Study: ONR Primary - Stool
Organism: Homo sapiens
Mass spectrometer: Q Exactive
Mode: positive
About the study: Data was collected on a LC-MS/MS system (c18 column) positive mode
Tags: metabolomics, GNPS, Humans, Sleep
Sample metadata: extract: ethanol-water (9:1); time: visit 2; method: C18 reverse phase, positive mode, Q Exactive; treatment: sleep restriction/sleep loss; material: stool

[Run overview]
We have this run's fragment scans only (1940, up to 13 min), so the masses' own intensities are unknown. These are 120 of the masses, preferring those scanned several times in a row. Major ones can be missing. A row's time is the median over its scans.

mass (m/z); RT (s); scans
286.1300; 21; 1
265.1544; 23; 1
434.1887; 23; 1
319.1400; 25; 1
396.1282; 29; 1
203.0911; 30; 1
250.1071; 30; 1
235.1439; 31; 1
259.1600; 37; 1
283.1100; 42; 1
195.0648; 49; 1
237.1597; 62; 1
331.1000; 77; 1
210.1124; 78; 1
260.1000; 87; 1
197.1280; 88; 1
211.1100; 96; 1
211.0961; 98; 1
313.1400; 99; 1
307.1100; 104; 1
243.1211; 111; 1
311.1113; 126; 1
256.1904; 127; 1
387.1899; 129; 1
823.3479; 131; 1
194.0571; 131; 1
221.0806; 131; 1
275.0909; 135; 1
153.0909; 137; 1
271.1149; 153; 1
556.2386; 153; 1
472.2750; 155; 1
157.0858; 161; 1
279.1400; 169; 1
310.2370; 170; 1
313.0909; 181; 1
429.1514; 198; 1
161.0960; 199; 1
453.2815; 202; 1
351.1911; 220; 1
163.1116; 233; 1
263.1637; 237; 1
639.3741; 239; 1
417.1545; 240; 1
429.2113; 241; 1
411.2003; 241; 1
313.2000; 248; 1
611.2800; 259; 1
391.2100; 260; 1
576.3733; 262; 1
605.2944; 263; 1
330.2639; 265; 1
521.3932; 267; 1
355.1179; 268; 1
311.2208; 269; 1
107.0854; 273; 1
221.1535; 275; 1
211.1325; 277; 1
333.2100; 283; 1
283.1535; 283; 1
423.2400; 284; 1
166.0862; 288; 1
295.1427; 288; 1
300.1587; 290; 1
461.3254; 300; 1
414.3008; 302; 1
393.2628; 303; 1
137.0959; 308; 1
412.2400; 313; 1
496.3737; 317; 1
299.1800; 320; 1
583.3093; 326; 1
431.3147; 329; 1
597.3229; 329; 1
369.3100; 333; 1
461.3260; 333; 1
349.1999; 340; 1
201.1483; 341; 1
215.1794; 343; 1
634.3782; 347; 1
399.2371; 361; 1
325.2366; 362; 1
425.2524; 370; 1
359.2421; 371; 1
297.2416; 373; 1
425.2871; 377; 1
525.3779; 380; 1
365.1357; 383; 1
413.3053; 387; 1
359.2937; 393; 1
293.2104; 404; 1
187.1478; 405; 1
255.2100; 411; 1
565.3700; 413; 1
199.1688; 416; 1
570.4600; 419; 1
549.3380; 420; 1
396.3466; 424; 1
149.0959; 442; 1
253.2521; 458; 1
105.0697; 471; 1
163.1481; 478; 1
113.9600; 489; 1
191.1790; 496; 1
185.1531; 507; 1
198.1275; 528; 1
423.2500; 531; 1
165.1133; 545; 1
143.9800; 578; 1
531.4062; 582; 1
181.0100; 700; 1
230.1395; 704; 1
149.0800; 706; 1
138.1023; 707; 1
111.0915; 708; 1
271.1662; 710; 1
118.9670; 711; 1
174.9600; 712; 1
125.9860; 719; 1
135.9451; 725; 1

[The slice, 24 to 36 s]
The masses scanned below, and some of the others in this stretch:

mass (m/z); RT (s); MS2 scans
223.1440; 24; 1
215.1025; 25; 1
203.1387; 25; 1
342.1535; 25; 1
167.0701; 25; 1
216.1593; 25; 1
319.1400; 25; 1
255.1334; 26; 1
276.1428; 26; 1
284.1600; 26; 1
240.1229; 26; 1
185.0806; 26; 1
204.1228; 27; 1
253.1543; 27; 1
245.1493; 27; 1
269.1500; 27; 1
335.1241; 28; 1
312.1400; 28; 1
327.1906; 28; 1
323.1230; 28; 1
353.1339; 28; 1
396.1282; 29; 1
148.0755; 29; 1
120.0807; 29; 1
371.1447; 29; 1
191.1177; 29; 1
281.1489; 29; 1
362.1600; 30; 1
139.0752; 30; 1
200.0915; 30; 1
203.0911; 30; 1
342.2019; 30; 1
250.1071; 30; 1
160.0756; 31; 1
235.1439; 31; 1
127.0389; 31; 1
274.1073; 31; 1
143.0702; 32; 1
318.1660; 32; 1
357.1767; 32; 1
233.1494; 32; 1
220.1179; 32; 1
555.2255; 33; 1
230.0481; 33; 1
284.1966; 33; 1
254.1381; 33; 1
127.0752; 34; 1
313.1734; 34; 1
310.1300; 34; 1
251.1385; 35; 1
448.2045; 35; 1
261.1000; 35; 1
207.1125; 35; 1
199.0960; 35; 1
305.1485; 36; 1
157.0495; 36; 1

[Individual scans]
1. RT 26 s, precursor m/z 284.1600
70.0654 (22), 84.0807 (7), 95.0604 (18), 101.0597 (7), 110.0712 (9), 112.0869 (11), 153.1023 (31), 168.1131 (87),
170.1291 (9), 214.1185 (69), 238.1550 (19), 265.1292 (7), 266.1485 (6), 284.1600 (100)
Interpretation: Composition C13H22N3O4+; not identified further. Class: Carboxylic acids and derivatives.
Peak assignments:
70.0654 = C4H8N+
84.0807 = C5H10N+
95.0604 = C5H7N2+
101.0597 = C5H9O2+
110.0712 = C5H8N3+
112.0869 = C5H10N3+
153.1023 = C8H13N2O+
168.1131 = C8H14N3O+
170.1291 = C8H16N3O+
214.1185 = C9H16N3O3+ loss of C4H6O
238.1550 = C12H20N3O2+ loss of CH2O2
284.1600 = C13H22N3O4+ (precursor)

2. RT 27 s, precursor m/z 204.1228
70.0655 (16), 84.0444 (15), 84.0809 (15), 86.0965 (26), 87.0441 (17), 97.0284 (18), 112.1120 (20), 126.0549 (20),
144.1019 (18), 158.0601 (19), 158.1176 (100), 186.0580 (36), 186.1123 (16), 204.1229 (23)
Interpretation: Composition C9H18NO4+; not identified further. Class: Carboxylic acids and derivatives.
Peak assignments:
70.0655 = C4H8N+
84.0444 = C4H6NO+
84.0809 = C5H10N+
86.0965 = C5H12N+
87.0441 = C4H7O2+
97.0284 = C5H5O2+
112.1120 = C7H14N+ loss of C2H4O4
126.0549 = C6H8NO2+
144.1019 = C7H14NO2+ loss of C2H4O2
158.1176 = C8H16NO2+ loss of CH2O2
186.1123 = C9H16NO3+ loss of H2O
204.1229 = C9H18NO4+ (precursor)

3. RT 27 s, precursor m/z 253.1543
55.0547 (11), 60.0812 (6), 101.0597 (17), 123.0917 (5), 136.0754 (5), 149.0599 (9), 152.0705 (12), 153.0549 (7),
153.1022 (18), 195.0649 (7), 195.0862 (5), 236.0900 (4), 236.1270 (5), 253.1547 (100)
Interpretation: Best ion formula, uncertain: C13H21N2O3+.
Peak assignments:
55.0547 = C4H7+
60.0812 = C3H10N+
101.0597 = C5H9O2+
123.0917 = C7H11N2+
136.0754 = C8H10NO+
149.0599 = C9H9O2+
152.0705 = C8H10NO2+
153.0549 = C8H9O3+
153.1022 = C8H13N2O+
253.1547 = C13H21N2O3+ (precursor)

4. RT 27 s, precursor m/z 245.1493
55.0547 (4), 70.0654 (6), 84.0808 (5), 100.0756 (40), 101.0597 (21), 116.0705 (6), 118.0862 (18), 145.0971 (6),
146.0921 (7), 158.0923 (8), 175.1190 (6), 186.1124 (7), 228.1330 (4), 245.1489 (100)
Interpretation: Ion C11H21N2O4+, likely [M+H]+ of C11H20N2O4; structure open.
Peak assignments:
55.0547 = C4H7+
70.0654 = C4H8N+
84.0808 = C5H10N+
100.0756 = C5H10NO+
101.0597 = C5H9O2+
116.0705 = C5H10NO2+
118.0862 = C5H12NO2+
145.0971 = C6H13N2O2+
186.1124 = C9H16NO3+ loss of C2H5NO
245.1489 = C11H21N2O4+ (precursor)

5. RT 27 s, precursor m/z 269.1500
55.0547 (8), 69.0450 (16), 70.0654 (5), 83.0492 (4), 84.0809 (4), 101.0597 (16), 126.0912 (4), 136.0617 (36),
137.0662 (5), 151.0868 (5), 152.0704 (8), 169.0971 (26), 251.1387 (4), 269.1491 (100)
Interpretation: Best ion formula, uncertain: C13H21N2O4+. A better scan would help confirm this.
Peak assignments:
55.0547 = C4H7+
69.0450 = C3H5N2+
70.0654 = C4H8N+
83.0492 = C5H7O+
84.0809 = C5H10N+
101.0597 = C5H9O2+
126.0912 = C7H12NO+
151.0868 = C8H11N2O+
152.0704 = C8H10NO2+
169.0971 = C8H13N2O2+
251.1387 = C13H19N2O3+ loss of H2O
269.1491 = C13H21N2O4+ (precursor)

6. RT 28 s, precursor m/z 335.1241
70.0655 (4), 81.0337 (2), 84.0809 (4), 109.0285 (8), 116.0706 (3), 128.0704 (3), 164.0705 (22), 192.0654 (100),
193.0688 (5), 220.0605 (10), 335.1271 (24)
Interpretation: Best ion formula, uncertain: C16H19N2O6+. Another ion of the same compound would help confirm this.
Peak assignments:
84.0809 = C5H10N+
109.0285 = C6H5O2+
164.0705 = C9H10NO2+
192.0654 = C10H10NO3+
220.0605 = C11H10NO4+
335.1271 = C16H19N2O6+ (precursor)

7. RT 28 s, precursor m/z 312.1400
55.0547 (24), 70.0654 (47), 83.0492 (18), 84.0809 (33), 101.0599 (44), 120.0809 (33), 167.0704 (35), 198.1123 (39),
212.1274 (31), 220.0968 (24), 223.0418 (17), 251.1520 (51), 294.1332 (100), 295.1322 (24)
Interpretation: Low-mass fragments fit 120.0809 C8H10N+, 101.0599 C5H9O2+, 84.0809 C5H10N+, 83.0492 C5H7O+, 70.0654 C4H8N+, 55.0547 C4H7+. Often a marker: 120.0809 (phenylalanine immonium), 84.0809 (lysine or pipecolate immonium), 70.0654 (proline immonium); isomers are possible. No confident formula. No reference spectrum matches.

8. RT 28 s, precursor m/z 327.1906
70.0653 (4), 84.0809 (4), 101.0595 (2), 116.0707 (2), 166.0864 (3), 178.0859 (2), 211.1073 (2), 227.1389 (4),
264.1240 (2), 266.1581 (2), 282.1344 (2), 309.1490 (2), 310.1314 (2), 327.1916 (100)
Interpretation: Best ion formula, uncertain: C16H27N2O5+. Another ion of the same compound would help confirm this.
Peak assignments:
70.0653 = C4H8N+
84.0809 = C5H10N+
101.0595 = C5H9O2+
116.0707 = C5H10NO2+
166.0864 = C9H12NO2+
178.0859 = C10H12NO2+
211.1073 = C10H15N2O3+
227.1389 = C11H19N2O3+
282.1344 = C14H20NO5+ loss of C2H7N
327.1916 = C16H27N2O5+ (precursor)

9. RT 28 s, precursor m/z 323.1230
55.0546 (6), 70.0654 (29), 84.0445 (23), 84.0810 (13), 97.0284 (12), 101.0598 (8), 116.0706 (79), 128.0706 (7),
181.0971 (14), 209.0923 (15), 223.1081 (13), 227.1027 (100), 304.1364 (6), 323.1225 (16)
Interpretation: C15H19N2O6+ fits the precursor's mass; [M+H]+ of C15H18N2O6. Structure not assigned.
Peak assignments:
55.0546 = C4H7+
70.0654 = C4H8N+
84.0445 = C4H6NO+
84.0810 = C5H10N+
97.0284 = C5H5O2+
101.0598 = C5H9O2+
116.0706 = C5H10NO2+
128.0706 = C6H10NO2+
181.0971 = C9H13N2O2+
209.0923 = C10H13N2O3+
223.1081 = C11H15N2O3+
227.1027 = C10H15N2O4+ loss of C5H4O2
323.1225 = C15H19N2O6+ (precursor)

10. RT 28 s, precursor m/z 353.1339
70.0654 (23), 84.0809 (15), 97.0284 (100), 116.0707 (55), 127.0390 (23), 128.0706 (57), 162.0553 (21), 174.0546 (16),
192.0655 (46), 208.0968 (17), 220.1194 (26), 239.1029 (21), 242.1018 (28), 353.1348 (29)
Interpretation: Ion C16H21N2O7+, likely [M+H]+ of C16H20N2O7; structure open.
Peak assignments:
70.0654 = C4H8N+
84.0809 = C5H10N+
97.0284 = C5H5O2+
116.0707 = C5H10NO2+
127.0390 = C6H7O3+
128.0706 = C6H10NO2+
162.0553 = C9H8NO2+
174.0546 = C10H8NO2+
192.0655 = C10H10NO3+
208.0968 = C11H14NO3+
239.1029 = C11H15N2O4+
242.1018 = C11H16NO5+
353.1348 = C16H21N2O7+ (precursor)

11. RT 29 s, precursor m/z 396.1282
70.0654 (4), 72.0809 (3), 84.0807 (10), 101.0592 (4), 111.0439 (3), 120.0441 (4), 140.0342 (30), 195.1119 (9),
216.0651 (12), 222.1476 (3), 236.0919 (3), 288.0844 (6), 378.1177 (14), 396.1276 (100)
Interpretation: Best ion formula, uncertain: C18H22NO9+.
Possible structures for C18H21NO9 [M+H]+ (probability):
CC(=O)OC(C(N)=O)C1OC(Oc2ccccc2)C(OC(C)=O)C1OC(C)=O 14%
COc1ccc(N2C(=O)C(OC(C)=O)C(OC(C)=O)C(OC(C)=O)C2O)cc1 4%
CC(=O)OCC1OC(Oc2ccccc2)C(=NO)C(OC(C)=O)C1OC(C)=O 4%
not listed 78%
Peak assignments:
70.0654 = C4H8N+
72.0809 = C4H10N+
84.0807 = C5H10N+
101.0592 = C5H9O2+
111.0439 = C6H7O2+
120.0441 = C7H6NO+
140.0342 = C6H6NO3+
216.0651 = C12H10NO3+
236.0919 = C12H14NO4+
288.0844 = C12H16O8+•
378.1177 = C18H20NO8+ loss of H2O
396.1276 = C18H22NO9+ (precursor)

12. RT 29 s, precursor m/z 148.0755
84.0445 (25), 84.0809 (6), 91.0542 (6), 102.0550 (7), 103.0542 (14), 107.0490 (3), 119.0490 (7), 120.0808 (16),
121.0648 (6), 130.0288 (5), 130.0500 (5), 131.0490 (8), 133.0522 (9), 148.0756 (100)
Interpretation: Composition C9H10NO+; not identified further. Possibly formed in the source.
Peak assignments:
84.0445 = C4H6NO+ loss of C5H4
91.0542 = C7H7+ loss of C2H3NO
103.0542 = C8H7+ loss of CH3NO
107.0490 = C7H7O+ loss of C2H3N
119.0490 = C8H7O+ loss of CH3N
120.0808 = C8H10N+ loss of CO
121.0648 = C8H9O+ loss of HCN
131.0490 = C9H7O+ loss of NH3
133.0522 = C8H7NO+•
148.0756 = C9H10NO+ (precursor)

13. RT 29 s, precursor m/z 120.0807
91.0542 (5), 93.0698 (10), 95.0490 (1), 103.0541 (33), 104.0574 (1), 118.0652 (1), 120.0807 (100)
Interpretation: Composition C8H10N+; not identified further.
Peak assignments:
91.0542 = C7H7+ loss of CH3N
93.0698 = C7H9+ loss of HCN
103.0541 = C8H7+ loss of NH3
120.0807 = C8H10N+ (precursor)

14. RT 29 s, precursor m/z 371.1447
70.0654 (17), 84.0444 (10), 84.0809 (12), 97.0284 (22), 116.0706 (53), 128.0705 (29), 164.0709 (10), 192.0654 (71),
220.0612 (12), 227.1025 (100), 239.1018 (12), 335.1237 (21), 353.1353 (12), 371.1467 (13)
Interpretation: Composition C16H23N2O8+; not identified further. Class: Carboxylic acids and derivatives.
Peak assignments:
70.0654 = C4H8N+
84.0444 = C4H6NO+
84.0809 = C5H10N+
97.0284 = C5H5O2+
116.0706 = C5H10NO2+
128.0705 = C6H10NO2+
164.0709 = C9H10NO2+
192.0654 = C10H10NO3+
220.0612 = C11H10NO4+
227.1025 = C10H15N2O4+
239.1018 = C11H15N2O4+
335.1237 = C16H19N2O6+ loss of 2 H2O
353.1353 = C16H21N2O7+ loss of H2O
371.1467 = C16H23N2O8+ (precursor)

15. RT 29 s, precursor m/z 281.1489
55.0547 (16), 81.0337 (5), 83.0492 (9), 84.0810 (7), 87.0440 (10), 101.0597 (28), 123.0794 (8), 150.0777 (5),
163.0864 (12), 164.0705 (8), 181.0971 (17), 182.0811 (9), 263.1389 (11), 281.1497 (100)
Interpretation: Composition C14H21N2O4+; not identified further. Another ion of the same compound would help confirm this.
Peak assignments:
55.0547 = C4H7+
81.0337 = C5H5O+
83.0492 = C5H7O+
84.0810 = C5H10N+
87.0440 = C4H7O2+
101.0597 = C5H9O2+
150.0777 = C8H10N2O+•
163.0864 = C9H11N2O+
164.0705 = C9H10NO2+
181.0971 = C9H13N2O2+
182.0811 = C9H12NO3+ loss of C5H9NO
263.1389 = C14H19N2O3+ loss of H2O
281.1497 = C14H21N2O4+ (precursor)

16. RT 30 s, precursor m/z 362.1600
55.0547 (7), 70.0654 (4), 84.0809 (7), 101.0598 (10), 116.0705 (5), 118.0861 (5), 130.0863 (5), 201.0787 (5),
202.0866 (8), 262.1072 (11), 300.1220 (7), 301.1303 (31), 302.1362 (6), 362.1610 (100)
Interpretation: Formula candidates: C19H24NO6+ 0.56. Under C19H24NO6+: assigned product ions: 300.1220 C17H18NO4+, 262.1072 C14H16NO4+, 202.0866 C12H12NO2+, 101.0598 C5H9O2+, 55.0547 C4H7+. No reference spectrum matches.

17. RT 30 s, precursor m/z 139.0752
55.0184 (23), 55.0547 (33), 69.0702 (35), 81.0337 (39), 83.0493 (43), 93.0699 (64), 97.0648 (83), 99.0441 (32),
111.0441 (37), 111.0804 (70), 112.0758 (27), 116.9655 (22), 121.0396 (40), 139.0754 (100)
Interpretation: Ion C8H11O2+, likely [M+H]+ of C8H10O2; structure open.
Peak assignments:
55.0184 = C3H3O+ loss of C5H8O
55.0547 = C4H7+ loss of C4H4O2
69.0702 = C5H9+ loss of C3H2O2
81.0337 = C5H5O+ loss of C3H6O
83.0493 = C5H7O+ loss of C3H4O
93.0699 = C7H9+ loss of CH2O2
97.0648 = C6H9O+ loss of C2H2O
99.0441 = C5H7O2+ loss of C3H4
111.0441 = C6H7O2+ loss of C2H4
111.0804 = C7H11O+ loss of CO
139.0754 = C8H11O2+ (precursor)

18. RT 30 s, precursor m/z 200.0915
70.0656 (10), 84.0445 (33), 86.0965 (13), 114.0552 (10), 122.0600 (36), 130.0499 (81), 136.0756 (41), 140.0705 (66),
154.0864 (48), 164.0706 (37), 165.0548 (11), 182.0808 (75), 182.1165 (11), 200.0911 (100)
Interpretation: Composition C9H14NO4+; not identified further.
Peak assignments:
70.0656 = C4H8N+
84.0445 = C4H6NO+
86.0965 = C5H12N+
114.0552 = C5H8NO2+ loss of C4H6O2
122.0600 = C7H8NO+ loss of C2H6O3
130.0499 = C5H8NO3+ loss of C4H6O
136.0756 = C8H10NO+ loss of CH2O2 + H2O
140.0705 = C7H10NO2+ loss of C2H4O2
154.0864 = C8H12NO2+ loss of CH2O2
164.0706 = C9H10NO2+ loss of 2 H2O
165.0548 = C9H9O3+ loss of H2O + NH3
182.0808 = C9H12NO3+ loss of H2O
200.0911 = C9H14NO4+ (precursor)

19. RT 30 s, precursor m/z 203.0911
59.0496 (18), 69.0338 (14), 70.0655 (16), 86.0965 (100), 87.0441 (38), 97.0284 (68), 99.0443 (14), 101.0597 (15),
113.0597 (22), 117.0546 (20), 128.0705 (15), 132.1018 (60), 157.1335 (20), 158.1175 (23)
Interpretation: Low-mass fragments fit 128.0705 C6H10NO2+, 117.0546 C5H9O3+, 113.0597 C6H9O2+, 101.0597 C5H9O2+, 99.0443 C5H7O2+, 97.0284 C5H5O2+, 87.0441 C4H7O2+, 70.0655 C4H8N+, 69.0338 C4H5O+, 59.0496 C3H7O+. Often a marker: 70.0655 (proline immonium); isomers are possible. No confident formula. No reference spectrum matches.

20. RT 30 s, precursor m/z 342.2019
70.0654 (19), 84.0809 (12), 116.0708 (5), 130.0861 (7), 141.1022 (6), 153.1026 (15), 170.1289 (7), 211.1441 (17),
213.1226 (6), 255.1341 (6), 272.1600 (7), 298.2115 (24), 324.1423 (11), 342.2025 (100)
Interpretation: Best ion formula, uncertain: C16H28N3O5+.
Peak assignments:
70.0654 = C4H8N+
84.0809 = C5H10N+
116.0708 = C5H10NO2+
130.0861 = C6H12NO2+
141.1022 = C7H13N2O+
153.1026 = C8H13N2O+
170.1289 = C8H16N3O+
211.1441 = C11H19N2O2+
213.1226 = C10H17N2O3+
255.1341 = C12H19N2O4+ loss of C4H9NO
272.1600 = C12H22N3O4+ loss of C4H6O
298.2115 = C15H28N3O3+ loss of CO2
342.2025 = C16H28N3O5+ (precursor)

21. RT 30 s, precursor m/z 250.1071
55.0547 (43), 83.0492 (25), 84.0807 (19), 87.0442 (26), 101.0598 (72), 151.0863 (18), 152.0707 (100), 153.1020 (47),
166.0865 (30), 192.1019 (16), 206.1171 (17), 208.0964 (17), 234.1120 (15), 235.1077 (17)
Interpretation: Best ion formula, uncertain: C13H16NO4+.
Peak assignments:
55.0547 = C4H7+
83.0492 = C5H7O+
84.0807 = C5H10N+
87.0442 = C4H7O2+
101.0598 = C5H9O2+
152.0707 = C8H10NO2+ loss of C5H6O2
166.0865 = C9H12NO2+ loss of C4H4O2
192.1019 = C11H14NO2+ loss of C2H2O2
206.1171 = C12H16NO2+ loss of CO2
208.0964 = C11H14NO3+ loss of C2H2O

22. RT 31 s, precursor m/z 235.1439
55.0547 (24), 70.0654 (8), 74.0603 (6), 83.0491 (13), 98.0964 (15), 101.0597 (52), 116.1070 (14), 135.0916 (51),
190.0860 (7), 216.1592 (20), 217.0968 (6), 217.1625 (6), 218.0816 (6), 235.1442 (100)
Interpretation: Best ion formula, uncertain: C13H19N2O2+.
Peak assignments:
55.0547 = C4H7+
70.0654 = C4H8N+
74.0603 = C3H8NO+
83.0491 = C5H7O+
98.0964 = C6H12N+
101.0597 = C5H9O2+
116.1070 = C6H14NO+
135.0916 = C8H11N2+
190.0860 = C11H12NO2+ loss of C2H7N
235.1442 = C13H19N2O2+ (precursor)

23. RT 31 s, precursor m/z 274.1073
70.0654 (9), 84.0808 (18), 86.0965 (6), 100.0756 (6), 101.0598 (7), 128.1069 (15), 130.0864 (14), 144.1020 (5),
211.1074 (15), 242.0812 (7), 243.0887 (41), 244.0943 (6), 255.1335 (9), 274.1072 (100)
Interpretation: Losses from the precursor: CH4O to 242.0812. Formula candidates: C15H16NO4+ 0.66. If right, neutral C15H15NO4, [M+H]+. Under C15H16NO4+: fragment formulas: 242.0812 C14H12NO3+, 101.0598 C5H9O2+, 100.0756 C5H10NO+, 84.0808 C5H10N+, 70.0654 C4H8N+. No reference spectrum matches.

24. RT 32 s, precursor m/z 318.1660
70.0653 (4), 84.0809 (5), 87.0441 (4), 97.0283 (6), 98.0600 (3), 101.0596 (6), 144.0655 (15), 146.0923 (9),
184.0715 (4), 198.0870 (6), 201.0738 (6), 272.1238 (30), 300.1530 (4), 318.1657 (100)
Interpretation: Best ion formula, uncertain: C13H24N3O6+. The call may need more than this one scan.
Possible structures for C13H23N3O6 [M+H]+ (probability):
Leu-Asp-Ala, CC(C)CC(N)C(=O)NC(CC(=O)O)C(=O)NC(C)C(=O)O 9%
Ile-Asp-Ala, CCC(C)C(N)C(=O)NC(CC(=O)O)C(=O)NC(C)C(=O)O 5%
not listed 86%
Peak assignments:
70.0653 = C4H8N+
84.0809 = C5H10N+
87.0441 = C4H7O2+
97.0283 = C5H5O2+
98.0600 = C5H8NO+
101.0596 = C5H9O2+
144.0655 = C6H10NO3+
146.0923 = C5H12N3O2+
184.0715 = C7H10N3O3+
198.0870 = C8H12N3O3+
201.0738 = C7H11N3O4+•
272.1238 = C11H18N3O5+ loss of C2H6O
318.1657 = C13H24N3O6+ (precursor)

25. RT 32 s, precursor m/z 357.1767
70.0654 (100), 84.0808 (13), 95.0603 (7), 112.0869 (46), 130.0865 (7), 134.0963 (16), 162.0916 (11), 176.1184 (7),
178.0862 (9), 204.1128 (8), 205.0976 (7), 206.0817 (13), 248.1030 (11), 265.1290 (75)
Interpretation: Low-mass fragments fit 134.0963 C9H12N+, 130.0865 C6H12NO2+, 112.0869 C5H10N3+, 95.0603 C5H7N2+, 84.0808 C5H10N+, 70.0654 C4H8N+. Often a marker: 70.0654 (proline immonium); isomers are possible. Formula candidates: C15H25N4O6+ 0.37. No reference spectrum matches.

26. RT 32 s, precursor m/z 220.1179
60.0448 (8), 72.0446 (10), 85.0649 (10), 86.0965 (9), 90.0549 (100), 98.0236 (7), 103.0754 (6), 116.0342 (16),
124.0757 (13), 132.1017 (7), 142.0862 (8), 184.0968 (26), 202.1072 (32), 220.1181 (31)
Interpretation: Neutral formula C9H17NO5 ([M+H]+); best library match pantothenic acid, SMILES CC(C)(CO)C(O)C(=O)NCCC(=O)O. Stereochemistry is not determined. (Organic oxygen compounds > Organooxygen compounds).
Peak assignments:
72.0446 = C3H6NO+
85.0649 = C5H9O+
86.0965 = C5H12N+
90.0549 = C3H8NO2+
98.0236 = C4H4NO2+
103.0754 = C5H11O2+ (piece *C(O)C(C)(C)CO)
116.0342 = C4H6NO3+ (piece *C(=O)NCCC(=O)O)
124.0757 = C7H10NO+
142.0862 = C7H12NO2+ loss of C2H6O3
184.0968 = C9H14NO3+ loss of 2 H2O
202.1072 = C9H16NO4+ loss of H2O
220.1181 = C9H18NO5+ (precursor)

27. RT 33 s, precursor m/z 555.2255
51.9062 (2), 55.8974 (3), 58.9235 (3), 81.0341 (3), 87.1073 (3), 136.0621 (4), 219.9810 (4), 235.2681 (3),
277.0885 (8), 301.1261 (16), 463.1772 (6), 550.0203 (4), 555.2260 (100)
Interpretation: Low-mass fragments fit 136.0621 C5H6N5+, 81.0341 C5H5O+. Often a marker: 136.0621 (protonated adenine); isomers are possible. No confident formula. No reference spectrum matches.

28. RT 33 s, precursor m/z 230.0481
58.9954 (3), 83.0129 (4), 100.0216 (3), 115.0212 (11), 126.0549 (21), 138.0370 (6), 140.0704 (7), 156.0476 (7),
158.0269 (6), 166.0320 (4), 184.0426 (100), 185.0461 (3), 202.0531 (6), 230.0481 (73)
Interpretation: Ion C9H12NO4S+, likely [M+H]+ of C9H11NO4S; structure open. Class: Carboxylic acids and derivatives.
Possible structures for C9H11NO4S [M+H]+ (probability):
CC1=C(C)C(=O)N(C(CS)C(=O)O)C1=O (in silico) 7%
CC1=C(O)C(=O)C2(C)SCC(C(=O)O)N12 5%
not listed 88%
Peak assignments:
115.0212 = C5H7OS+
126.0549 = C6H8NO2+
138.0370 = C7H8NS+ loss of C2H4O4
140.0704 = C7H10NO2+ loss of C2H2O2S
156.0476 = C7H10NOS+ loss of C2H2O3
158.0269 = C6H8NO2S+ loss of C3H4O2
184.0426 = C8H10NO2S+ loss of CH2O2
202.0531 = C8H12NO3S+ loss of CO
230.0481 = C9H12NO4S+ (precursor)

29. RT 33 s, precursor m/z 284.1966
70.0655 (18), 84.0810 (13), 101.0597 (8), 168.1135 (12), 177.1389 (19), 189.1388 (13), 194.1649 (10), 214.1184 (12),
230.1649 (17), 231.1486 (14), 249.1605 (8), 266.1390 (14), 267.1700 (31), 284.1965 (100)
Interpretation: Best ion formula, uncertain: C14H26N3O3+.
Peak assignments:
70.0655 = C4H8N+
84.0810 = C5H10N+
101.0597 = C5H9O2+
168.1135 = C8H14N3O+
177.1389 = C11H17N2+
189.1388 = C12H17N2+
194.1649 = C11H20N3+ loss of C3H6O3
214.1184 = C9H16N3O3+ loss of C5H10
230.1649 = C14H20N3+ loss of 3 H2O
231.1486 = C14H19N2O+ loss of 2 H2O + NH3
249.1605 = C14H21N2O2+ loss of H2O + NH3
267.1700 = C14H23N2O3+ loss of NH3
284.1965 = C14H26N3O3+ (precursor)

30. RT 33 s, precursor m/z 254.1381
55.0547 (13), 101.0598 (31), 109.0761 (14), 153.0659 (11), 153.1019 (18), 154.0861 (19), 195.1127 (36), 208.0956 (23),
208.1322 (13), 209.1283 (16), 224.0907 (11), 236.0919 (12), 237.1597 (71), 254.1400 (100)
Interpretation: Best ion formula, uncertain: C13H20NO4+.

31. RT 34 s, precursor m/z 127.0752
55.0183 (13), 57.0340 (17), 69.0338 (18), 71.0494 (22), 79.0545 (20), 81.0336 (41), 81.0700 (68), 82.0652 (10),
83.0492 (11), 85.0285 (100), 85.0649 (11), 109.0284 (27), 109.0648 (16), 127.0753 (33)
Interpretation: Composition C7H11O2+; not identified further.
Peak assignments:
55.0183 = C3H3O+ loss of C4H8O
57.0340 = C3H5O+ loss of C4H6O
69.0338 = C4H5O+ loss of C3H6O
71.0494 = C4H7O+ loss of C3H4O
79.0545 = C6H7+ loss of CH4O2
81.0336 = C5H5O+ loss of C2H6O
81.0700 = C6H9+ loss of CH2O2
83.0492 = C5H7O+ loss of C2H4O
85.0285 = C4H5O2+ loss of C3H6
85.0649 = C5H9O+ loss of C2H2O
109.0648 = C7H9O+ loss of H2O
127.0753 = C7H11O2+ (precursor)

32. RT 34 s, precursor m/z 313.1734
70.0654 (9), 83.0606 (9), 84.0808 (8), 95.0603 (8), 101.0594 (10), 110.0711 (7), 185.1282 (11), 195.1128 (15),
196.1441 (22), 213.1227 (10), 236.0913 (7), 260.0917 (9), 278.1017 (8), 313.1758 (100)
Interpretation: Low-mass fragments fit 110.0711 C5H8N3+, 101.0594 C5H9O2+, 95.0603 C5H7N2+, 84.0808 C5H10N+, 83.0606 C4H7N2+, 70.0654 C4H8N+. Often a marker: 110.0711 (histidine immonium), 84.0808 (lysine or pipecolate immonium), 70.0654 (proline immonium); isomers are possible. No confident formula. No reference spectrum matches.

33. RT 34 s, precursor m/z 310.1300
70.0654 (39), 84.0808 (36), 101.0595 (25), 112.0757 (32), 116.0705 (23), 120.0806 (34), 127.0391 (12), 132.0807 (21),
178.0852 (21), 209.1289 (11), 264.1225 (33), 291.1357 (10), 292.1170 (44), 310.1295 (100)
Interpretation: Low-mass fragments fit 132.0807 C9H10N+, 127.0391 C6H7O3+, 120.0806 C8H10N+, 116.0705 C5H10NO2+, 112.0757 C6H10NO+, 101.0595 C5H9O2+, 84.0808 C5H10N+, 70.0654 C4H8N+. Often a marker: 120.0806 (phenylalanine immonium), 84.0808 (lysine or pipecolate immonium), 70.0654 (proline immonium); isomers are possible. No confident formula. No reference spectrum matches.

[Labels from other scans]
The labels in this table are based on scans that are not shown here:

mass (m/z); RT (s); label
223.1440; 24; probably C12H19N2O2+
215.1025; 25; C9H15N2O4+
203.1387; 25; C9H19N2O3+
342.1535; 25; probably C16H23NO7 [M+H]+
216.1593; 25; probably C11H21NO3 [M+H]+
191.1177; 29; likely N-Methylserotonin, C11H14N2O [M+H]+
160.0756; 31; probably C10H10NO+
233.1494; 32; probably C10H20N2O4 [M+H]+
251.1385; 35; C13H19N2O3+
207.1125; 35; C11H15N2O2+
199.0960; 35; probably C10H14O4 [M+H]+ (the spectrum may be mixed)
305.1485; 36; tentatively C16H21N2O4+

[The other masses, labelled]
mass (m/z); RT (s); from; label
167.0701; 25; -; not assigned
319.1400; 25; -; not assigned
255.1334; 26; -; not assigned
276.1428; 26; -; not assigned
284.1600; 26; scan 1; C13H22N3O4+
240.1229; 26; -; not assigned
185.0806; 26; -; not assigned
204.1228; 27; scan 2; C9H18NO4+
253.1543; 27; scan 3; tentatively C13H21N2O3+
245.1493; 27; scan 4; probably C11H20N2O4 [M+H]+
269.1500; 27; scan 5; tentatively C13H21N2O4+
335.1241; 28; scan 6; tentatively C16H19N2O6+
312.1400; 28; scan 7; not assigned
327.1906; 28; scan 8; tentatively C16H27N2O5+
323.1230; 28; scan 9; probably C15H18N2O6 [M+H]+
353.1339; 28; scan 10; probably C16H20N2O7 [M+H]+
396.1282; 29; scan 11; tentatively C18H22NO9+
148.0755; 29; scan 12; C9H10NO+
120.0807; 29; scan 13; C8H10N+
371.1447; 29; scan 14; C16H23N2O8+
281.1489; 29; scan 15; probably C14H21N2O4+
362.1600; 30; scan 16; not assigned
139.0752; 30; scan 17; probably C8H10O2 [M+H]+
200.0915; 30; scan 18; C9H14NO4+
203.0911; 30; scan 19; not assigned
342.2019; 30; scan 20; tentatively C16H28N3O5+
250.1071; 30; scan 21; tentatively C13H16NO4+
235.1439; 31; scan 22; tentatively C13H19N2O2+
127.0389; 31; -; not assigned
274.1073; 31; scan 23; not assigned
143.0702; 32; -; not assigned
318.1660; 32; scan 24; tentatively C13H24N3O6+
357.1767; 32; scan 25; not assigned
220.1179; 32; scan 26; putatively pantothenic acid, C9H17NO5 [M+H]+
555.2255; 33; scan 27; not assigned
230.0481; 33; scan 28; probably C9H11NO4S [M+H]+
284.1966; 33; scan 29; tentatively C14H26N3O3+
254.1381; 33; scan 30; tentatively C13H20NO4+
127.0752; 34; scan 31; C7H11O2+
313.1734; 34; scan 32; not assigned
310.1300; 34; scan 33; not assigned
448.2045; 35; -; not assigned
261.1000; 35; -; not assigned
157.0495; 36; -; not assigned